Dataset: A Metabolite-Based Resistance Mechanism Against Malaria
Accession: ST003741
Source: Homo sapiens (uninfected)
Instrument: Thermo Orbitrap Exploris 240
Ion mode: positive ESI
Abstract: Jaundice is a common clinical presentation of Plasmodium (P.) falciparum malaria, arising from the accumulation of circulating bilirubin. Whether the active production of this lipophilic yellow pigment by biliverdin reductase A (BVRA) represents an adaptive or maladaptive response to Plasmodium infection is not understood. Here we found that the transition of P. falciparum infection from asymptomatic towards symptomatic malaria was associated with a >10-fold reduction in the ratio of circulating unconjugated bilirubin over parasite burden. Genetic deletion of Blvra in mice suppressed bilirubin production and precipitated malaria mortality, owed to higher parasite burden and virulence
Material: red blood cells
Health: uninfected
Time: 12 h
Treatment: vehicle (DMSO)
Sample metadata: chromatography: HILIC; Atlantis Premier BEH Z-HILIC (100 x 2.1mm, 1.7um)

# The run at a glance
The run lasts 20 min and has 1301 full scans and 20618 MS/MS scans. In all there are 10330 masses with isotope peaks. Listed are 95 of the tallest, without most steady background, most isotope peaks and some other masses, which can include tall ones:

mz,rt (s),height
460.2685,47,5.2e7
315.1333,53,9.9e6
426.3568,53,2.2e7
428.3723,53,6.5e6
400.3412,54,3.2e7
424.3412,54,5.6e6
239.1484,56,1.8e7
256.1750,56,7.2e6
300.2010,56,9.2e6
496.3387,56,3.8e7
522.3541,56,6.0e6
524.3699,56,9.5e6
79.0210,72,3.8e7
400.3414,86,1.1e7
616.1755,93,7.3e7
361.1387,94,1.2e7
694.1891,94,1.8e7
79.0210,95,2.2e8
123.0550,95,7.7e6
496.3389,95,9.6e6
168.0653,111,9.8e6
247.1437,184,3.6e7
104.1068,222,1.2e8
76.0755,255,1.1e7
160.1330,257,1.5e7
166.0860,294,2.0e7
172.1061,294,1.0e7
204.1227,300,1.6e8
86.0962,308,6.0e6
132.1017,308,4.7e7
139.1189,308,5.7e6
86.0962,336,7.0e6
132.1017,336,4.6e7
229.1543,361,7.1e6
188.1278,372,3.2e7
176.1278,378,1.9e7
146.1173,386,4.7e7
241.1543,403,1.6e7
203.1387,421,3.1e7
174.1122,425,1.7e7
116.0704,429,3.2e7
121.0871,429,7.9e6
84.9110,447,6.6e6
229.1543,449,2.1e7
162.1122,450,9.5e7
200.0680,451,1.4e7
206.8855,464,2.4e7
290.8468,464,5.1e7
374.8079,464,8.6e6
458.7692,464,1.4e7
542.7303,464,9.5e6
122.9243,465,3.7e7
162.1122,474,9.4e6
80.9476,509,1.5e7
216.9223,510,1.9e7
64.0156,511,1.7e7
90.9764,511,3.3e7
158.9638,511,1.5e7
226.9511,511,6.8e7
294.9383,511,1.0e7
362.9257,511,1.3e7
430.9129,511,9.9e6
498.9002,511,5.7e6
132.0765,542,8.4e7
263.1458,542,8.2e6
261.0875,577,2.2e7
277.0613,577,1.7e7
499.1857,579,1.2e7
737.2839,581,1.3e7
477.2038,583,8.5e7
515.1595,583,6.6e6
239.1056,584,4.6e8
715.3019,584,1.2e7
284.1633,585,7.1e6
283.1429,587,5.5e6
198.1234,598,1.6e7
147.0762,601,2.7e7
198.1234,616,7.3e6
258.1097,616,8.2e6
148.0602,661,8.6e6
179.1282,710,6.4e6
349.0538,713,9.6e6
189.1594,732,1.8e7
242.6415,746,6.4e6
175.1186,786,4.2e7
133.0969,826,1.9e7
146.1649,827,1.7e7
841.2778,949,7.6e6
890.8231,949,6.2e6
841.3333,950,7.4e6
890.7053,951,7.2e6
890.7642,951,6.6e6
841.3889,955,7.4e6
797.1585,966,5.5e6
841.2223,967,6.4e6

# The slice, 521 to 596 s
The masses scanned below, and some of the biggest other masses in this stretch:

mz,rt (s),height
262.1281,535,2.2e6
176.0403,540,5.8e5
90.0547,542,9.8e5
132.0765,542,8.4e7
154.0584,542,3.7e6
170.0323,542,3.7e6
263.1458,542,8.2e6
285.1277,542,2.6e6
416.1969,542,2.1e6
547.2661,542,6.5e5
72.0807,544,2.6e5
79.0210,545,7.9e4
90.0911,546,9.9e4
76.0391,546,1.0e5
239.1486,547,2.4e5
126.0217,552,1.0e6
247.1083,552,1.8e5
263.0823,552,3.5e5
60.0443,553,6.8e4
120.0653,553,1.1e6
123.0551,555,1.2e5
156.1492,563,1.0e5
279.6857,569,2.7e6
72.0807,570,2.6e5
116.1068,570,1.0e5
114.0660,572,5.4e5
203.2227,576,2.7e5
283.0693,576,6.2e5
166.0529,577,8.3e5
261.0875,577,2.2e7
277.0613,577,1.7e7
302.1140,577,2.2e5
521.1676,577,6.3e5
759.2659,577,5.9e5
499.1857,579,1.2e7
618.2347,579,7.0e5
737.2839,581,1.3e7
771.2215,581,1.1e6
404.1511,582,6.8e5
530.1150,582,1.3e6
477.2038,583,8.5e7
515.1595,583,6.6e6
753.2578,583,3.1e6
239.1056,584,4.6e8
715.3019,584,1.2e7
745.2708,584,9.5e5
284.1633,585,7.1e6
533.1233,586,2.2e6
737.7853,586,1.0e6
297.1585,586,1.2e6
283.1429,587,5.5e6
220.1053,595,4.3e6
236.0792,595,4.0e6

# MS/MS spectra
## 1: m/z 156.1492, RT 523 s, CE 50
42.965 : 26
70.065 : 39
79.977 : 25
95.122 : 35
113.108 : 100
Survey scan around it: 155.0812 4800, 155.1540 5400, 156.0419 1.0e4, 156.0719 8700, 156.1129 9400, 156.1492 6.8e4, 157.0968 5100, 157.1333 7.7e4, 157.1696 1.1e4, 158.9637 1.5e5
Ion C8H18N3+, likely [M+H]+ of C8H17N3; structure open.
Candidates for C8H17N3 [M+H]+, with the chance of each:
1-[2-(aziridin-1-yl)ethyl]piperazine, C1CN(CCN2CC2)CCN1 (28%)
something else (72%)
Peaks:
113.108: C6H13N2+ loss of C2H5N
70.065: C4H8N+ loss of C4H10N2

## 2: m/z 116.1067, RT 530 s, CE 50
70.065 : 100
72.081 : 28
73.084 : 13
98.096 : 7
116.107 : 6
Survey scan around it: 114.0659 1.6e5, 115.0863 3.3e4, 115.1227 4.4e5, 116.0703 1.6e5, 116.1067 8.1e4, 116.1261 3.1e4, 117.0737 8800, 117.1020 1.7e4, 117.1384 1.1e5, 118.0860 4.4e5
Ion formula C6H14NO+; adduct and structure open.
Peaks:
116.107: C6H14NO+ (precursor)
98.096: C6H12N+ loss of H2O
72.081: C4H10N+ loss of C2H4O
70.065: C4H8N+ loss of C2H6O

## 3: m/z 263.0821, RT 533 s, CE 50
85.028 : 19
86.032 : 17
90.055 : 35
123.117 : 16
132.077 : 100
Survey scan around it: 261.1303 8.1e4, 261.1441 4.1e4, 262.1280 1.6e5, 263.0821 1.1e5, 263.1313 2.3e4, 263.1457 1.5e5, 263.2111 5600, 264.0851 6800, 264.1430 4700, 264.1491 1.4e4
Ion formula C8H20KN2O3S+; adduct and structure open. Another ion of the same compound would help confirm this.
Peaks:
90.055: C3H8NO2+
85.028: C4H5O2+

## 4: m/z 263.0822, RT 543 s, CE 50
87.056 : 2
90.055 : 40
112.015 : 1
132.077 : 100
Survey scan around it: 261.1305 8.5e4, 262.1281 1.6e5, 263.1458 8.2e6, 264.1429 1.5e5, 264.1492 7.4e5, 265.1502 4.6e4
Ion formula C8H20KN2O3S+; adduct and structure open. Another ion of the same compound would help confirm this. The spectrum may be mixed.

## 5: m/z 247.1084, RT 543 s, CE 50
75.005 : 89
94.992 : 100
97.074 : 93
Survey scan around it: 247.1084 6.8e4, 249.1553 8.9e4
Ion C8H20N2NaO3S+, likely [M+Na]+ of C8H20N2O3S; structure open. This scan alone may not settle the call.
Candidates for C8H20N2O3S [M+Na]+, with the chance of each:
3-[3-aminopropyl(dimethyl)azaniumyl]propane-1-sulfonate, C[N+](C)(CCCN)CCCS(=O)(=O)[O-] (26%)
something else (74%)
Peaks:
97.074: C3H10N2Na+

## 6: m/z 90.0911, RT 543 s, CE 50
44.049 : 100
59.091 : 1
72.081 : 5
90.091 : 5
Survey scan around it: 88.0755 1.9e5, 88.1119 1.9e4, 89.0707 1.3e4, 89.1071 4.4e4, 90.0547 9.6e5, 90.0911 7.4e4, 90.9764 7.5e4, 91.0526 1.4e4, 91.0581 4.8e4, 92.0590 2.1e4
Ion C4H12NO+, likely [M+H]+ of C4H11NO; structure open. The spectrum may be mixed.
Candidates for C4H11NO [M+H]+, with the chance of each:
Dimethylethanolamine, CN(C)CCO (41%)
2-(ethylamino)ethanol, CCNCCO (5%)
something else (54%)
Peaks:
90.091: C4H12NO+ (precursor)
72.081: C4H10N+ loss of H2O
44.049: C2H6N+ loss of C2H6O

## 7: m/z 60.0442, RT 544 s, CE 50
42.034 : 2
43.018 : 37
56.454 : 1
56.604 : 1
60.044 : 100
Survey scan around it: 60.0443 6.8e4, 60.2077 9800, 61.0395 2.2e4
Ion formula C2H6NO+; adduct and structure open.
Peaks:
60.044: C2H6NO+ (precursor)
43.018: C2H3O+ loss of NH3
42.034: C2H4N+ loss of H2O

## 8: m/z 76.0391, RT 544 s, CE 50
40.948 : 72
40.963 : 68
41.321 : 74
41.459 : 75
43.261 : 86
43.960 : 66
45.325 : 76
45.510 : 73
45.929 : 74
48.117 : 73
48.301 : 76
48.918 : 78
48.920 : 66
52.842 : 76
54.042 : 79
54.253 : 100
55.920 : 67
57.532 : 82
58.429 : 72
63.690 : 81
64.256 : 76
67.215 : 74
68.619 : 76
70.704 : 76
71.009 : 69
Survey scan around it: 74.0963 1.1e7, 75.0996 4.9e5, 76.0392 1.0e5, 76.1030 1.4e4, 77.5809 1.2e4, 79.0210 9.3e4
Ion formula probably C2H6NO2+. Some main peaks are unassigned, so the spectrum may be mixed.

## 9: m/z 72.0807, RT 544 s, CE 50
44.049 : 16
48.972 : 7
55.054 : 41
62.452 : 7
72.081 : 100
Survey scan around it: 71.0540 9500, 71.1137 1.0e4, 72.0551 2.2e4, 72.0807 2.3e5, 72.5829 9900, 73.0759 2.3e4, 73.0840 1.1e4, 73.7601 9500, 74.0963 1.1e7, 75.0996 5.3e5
Ion C4H10N+, likely [M+H]+ of C4H9N; structure open.
Candidates for C4H9N [M+H]+, with the chance of each:
Pyrrolidine, C1CCNC1 (18%)
something else (82%)
Peaks:
72.081: C4H10N+ (precursor)
55.054: C4H7+ loss of NH3
44.049: C2H6N+ loss of C2H4

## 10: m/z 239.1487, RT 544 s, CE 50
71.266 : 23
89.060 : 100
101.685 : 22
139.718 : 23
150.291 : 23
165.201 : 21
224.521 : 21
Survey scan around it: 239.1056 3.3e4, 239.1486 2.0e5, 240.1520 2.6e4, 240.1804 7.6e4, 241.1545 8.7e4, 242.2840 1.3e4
Ion formula C10H23O6+; adduct and structure open. This scan alone may not settle the call.

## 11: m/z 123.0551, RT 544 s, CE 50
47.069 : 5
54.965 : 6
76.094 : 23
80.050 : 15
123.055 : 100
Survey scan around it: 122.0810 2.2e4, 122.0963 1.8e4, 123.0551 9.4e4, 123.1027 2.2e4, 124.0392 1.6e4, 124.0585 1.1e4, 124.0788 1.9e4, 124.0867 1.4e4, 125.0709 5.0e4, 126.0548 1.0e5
Ion formula probably C6H7N2O+.

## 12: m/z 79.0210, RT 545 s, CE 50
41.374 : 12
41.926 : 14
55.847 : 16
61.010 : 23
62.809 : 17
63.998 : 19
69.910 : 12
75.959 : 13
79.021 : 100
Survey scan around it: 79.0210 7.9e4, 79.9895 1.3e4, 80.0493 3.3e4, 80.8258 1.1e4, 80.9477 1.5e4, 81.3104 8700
[M+H]+ of C2H6OS; probably Dimethyl sulfoxide, C[S+](C)[O-] or a near isomer.

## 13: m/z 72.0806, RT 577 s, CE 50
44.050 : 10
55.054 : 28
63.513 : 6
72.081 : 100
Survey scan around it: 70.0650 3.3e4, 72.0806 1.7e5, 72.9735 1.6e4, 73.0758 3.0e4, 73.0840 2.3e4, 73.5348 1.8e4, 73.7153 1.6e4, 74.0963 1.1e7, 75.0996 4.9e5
Ion C4H10N+, likely [M+H]+ of C4H9N; structure open.
Candidates, with the chance of each:
Pyrrolidine, C1CCNC1 as [M+H]+ (22%)
1-aminobutan-2-ol, CCC(O)CN as [M+H-H2O]+ (3%)
something else (75%)
Peaks:
72.081: C4H10N+ (precursor)
55.054: C4H7+ loss of NH3
44.050: C2H6N+ loss of C2H4

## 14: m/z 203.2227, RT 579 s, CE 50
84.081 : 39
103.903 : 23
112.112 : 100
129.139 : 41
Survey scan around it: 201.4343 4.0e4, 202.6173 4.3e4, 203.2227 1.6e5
[M+H]+ of C10H26N4, probably Spermine, NCCCNCCCCNCCCN. Some main peaks are unassigned, so the spectrum may be mixed.

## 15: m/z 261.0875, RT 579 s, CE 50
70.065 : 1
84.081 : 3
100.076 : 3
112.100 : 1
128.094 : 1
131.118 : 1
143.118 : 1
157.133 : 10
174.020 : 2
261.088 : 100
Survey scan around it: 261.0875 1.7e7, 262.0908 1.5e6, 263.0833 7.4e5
[M+Na]+ of C8H18N2O4S: 4-(2-Hydroxyethyl)-1-piperazineethanesulfonic acid, O=S(=O)(O)CCN1CCN(CCO)CC1.
Candidates for C8H18N2O4S [M+Na]+, with the chance of each:
4-(2-Hydroxyethyl)-1-piperazineethanesulfonic acid, O=S(=O)(O)CCN1CCN(CCO)CC1 (98%)
something else (2%)
Peaks:
261.088: C8H18N2NaO4S+ (precursor)
174.020: C4H9NNaO3S+ loss of C4H9NO
157.133: C8H17N2O+ (*CCN1CCN(CCO)CC1)
143.118: C7H15N2O+ (*CN1CCN(CCO)CC1)
131.118: C6H15N2O+ (*N1CCN(CCO)CC1)
100.076: C5H10NO+
84.081: C5H10N+
70.065: C4H8N+

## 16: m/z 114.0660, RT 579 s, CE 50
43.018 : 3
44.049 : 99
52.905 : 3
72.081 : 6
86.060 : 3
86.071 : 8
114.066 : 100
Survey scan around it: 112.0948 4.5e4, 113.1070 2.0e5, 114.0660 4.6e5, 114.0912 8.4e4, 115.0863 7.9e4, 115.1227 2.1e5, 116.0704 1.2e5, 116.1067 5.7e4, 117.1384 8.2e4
[M+H]+ of C4H7N3O, probably Creatinine, CN1CC(=O)NC1=N.
Candidates for C4H7N3O [M+H]+, with the chance of each:
Creatinine, CN1CC(=O)NC1=N (87%)
something else (13%)
Peaks:
114.066: C4H8N3O+ (precursor)
86.071: C3H8N3+ loss of CO
44.049: C2H6N+ loss of C2H2N2O

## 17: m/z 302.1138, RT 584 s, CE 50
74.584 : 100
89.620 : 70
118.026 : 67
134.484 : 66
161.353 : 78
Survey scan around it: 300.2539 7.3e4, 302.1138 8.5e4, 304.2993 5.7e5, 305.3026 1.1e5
Ion formula C10H21N3NaO4S+; adduct and structure open. Another ion of the same compound would help confirm this. Some main peaks are unassigned, so the spectrum may be mixed.

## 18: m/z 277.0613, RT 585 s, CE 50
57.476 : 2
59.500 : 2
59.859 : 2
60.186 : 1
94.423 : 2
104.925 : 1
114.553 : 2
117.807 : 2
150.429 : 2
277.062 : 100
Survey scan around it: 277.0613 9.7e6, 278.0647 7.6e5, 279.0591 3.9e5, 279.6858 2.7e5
Comes out with scan 15, and together they fit one molecule, C8H18N2O4S, as [M+Na]+ there and [M+K]+ here. The ion is then C8H18KN2O4S+.

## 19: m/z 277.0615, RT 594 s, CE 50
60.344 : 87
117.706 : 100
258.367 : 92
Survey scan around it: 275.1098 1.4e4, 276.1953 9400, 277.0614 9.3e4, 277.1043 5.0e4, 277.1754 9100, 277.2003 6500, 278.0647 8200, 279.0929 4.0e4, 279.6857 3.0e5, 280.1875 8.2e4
This mass peaks at the same time as that of scan 15, and the two masses fit one molecule, C8H18N2O4S, as [M+Na]+ there and [M+K]+ here. That would make the ion C8H18KN2O4S+.

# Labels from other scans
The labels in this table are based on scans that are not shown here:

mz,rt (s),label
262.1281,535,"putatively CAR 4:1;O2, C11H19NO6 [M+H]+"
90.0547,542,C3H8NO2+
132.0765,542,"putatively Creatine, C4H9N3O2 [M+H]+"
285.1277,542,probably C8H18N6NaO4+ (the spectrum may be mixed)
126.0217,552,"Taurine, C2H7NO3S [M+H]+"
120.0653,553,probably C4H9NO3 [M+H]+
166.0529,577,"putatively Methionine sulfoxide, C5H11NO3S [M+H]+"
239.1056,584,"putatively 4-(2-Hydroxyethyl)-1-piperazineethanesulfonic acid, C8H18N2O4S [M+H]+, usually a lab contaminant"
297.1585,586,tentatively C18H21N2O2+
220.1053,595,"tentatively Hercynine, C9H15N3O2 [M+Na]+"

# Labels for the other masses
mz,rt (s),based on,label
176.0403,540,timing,probably [M+2Na-H]+ of the molecule that gives 132.0765 (putatively Creatine)
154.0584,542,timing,probably [M+Na]+ of the molecule that gives 132.0765 (putatively Creatine)
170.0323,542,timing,probably [M+K]+ of the molecule that gives 132.0765 (putatively Creatine)
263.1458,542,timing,probably [2M+H]+ of the molecule that gives 132.0765 (putatively Creatine)
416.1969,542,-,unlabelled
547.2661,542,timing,probably [2M+Na]+ of the molecule that gives 285.1277 (C8H18N6O4)
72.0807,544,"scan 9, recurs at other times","probably C4H9N [M+H]+ (perhaps background, or a peak's tail)"
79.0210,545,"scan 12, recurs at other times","likely Dimethyl sulfoxide or an isomer, C2H6OS [M+H]+, usually a lab contaminant (perhaps background, or a peak's tail)"
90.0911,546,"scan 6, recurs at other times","probably C4H11NO [M+H]+ (the spectrum may be mixed) (perhaps background, or a peak's tail)"
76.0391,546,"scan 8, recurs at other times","tentatively C2H6NO2+ (the spectrum may be mixed) (perhaps background, or a peak's tail)"
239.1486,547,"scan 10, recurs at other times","probably C10H23O6+ (perhaps background, or a peak's tail)"
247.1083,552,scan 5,probably C8H20N2O3S [M+Na]+
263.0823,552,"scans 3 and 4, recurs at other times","probably C8H20KN2O3S+ (perhaps background, or a peak's tail)"
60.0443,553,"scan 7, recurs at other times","C2H6NO+ (perhaps background, or a peak's tail)"
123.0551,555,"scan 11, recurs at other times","tentatively C6H7N2O+ (perhaps background, or a peak's tail)"
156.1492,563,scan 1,probably C8H17N3 [M+H]+
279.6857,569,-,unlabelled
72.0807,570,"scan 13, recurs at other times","probably C4H9N [M+H]+ (perhaps background, or a peak's tail)"
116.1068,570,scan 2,C6H14NO+
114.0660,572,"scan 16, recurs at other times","likely Creatinine, C4H7N3O [M+H]+ (perhaps background, or a peak's tail)"
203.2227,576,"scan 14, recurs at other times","likely Spermine, C10H26N4 [M+H]+ (the spectrum may be mixed) (perhaps background, or a peak's tail)"
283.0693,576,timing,"probably [M+2Na-H]+ of the molecule that gives 261.0875 (C8H18N2O4S), usually a lab contaminant"
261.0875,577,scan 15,"4-(2-Hydroxyethyl)-1-piperazineethanesulfonic acid, C8H18N2O4S [M+Na]+, usually a lab contaminant"
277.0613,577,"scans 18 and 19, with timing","probably [M+K]+ of the molecule that gives 261.0875 (C8H18N2O4S), usually a lab contaminant"
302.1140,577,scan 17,probably C10H21N3NaO4S+ (the spectrum may be mixed)
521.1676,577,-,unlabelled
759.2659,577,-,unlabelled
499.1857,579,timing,"probably [2M+Na]+ of the molecule that gives 261.0875 (C8H18N2O4S), usually a lab contaminant"
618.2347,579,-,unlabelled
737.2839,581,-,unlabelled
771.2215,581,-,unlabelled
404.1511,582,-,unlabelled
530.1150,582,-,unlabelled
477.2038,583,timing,"probably [2M+H]+ of the molecule that gives 239.1056 (C8H18N2O4S), usually a lab contaminant"
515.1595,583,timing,"probably [2M+K]+ of the molecule that gives 239.1056 (C8H18N2O4S), usually a lab contaminant"
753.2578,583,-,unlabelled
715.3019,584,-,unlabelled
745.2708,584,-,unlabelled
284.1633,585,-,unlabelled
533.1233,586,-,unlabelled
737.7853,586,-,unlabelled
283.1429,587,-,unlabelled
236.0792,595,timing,probably [M+K]+ of the molecule that gives 220.1053 (tentatively Hercynine)

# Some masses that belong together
- At 542 s, 5 masses probably come from one molecule, putatively Creatine (C4H9N3O2): 132.0765 [M+H]+, 154.0584 [M+Na]+, 170.0323 [M+K]+, 176.0403 [M+2Na-H]+ and 263.1458 [2M+H]+.
- At 542 s, 2 masses probably come from one molecule, C8H18N6O4: 285.1277 [M+Na]+ and 547.2661 [2M+Na]+.
- At 577 s, 4 masses probably come from one molecule, 4-(2-Hydroxyethyl)-1-piperazineethanesulfonic acid (C8H18N2O4S), usually a lab contaminant: 261.0875 [M+Na]+, 277.0613 [M+K]+, 283.0693 [M+2Na-H]+ and 499.1857 [2M+Na]+.
- At 584 s, 3 masses probably come from one molecule, putatively 4-(2-Hydroxyethyl)-1-piperazineethanesulfonic acid (C8H18N2O4S), usually a lab contaminant: 239.1056 [M+H]+, 477.2038 [2M+H]+ and 515.1595 [2M+K]+.
- At 595 s, 2 masses probably come from one molecule, tentatively Hercynine (C9H15N3O2): 220.1053 [M+Na]+ and 236.0792 [M+K]+.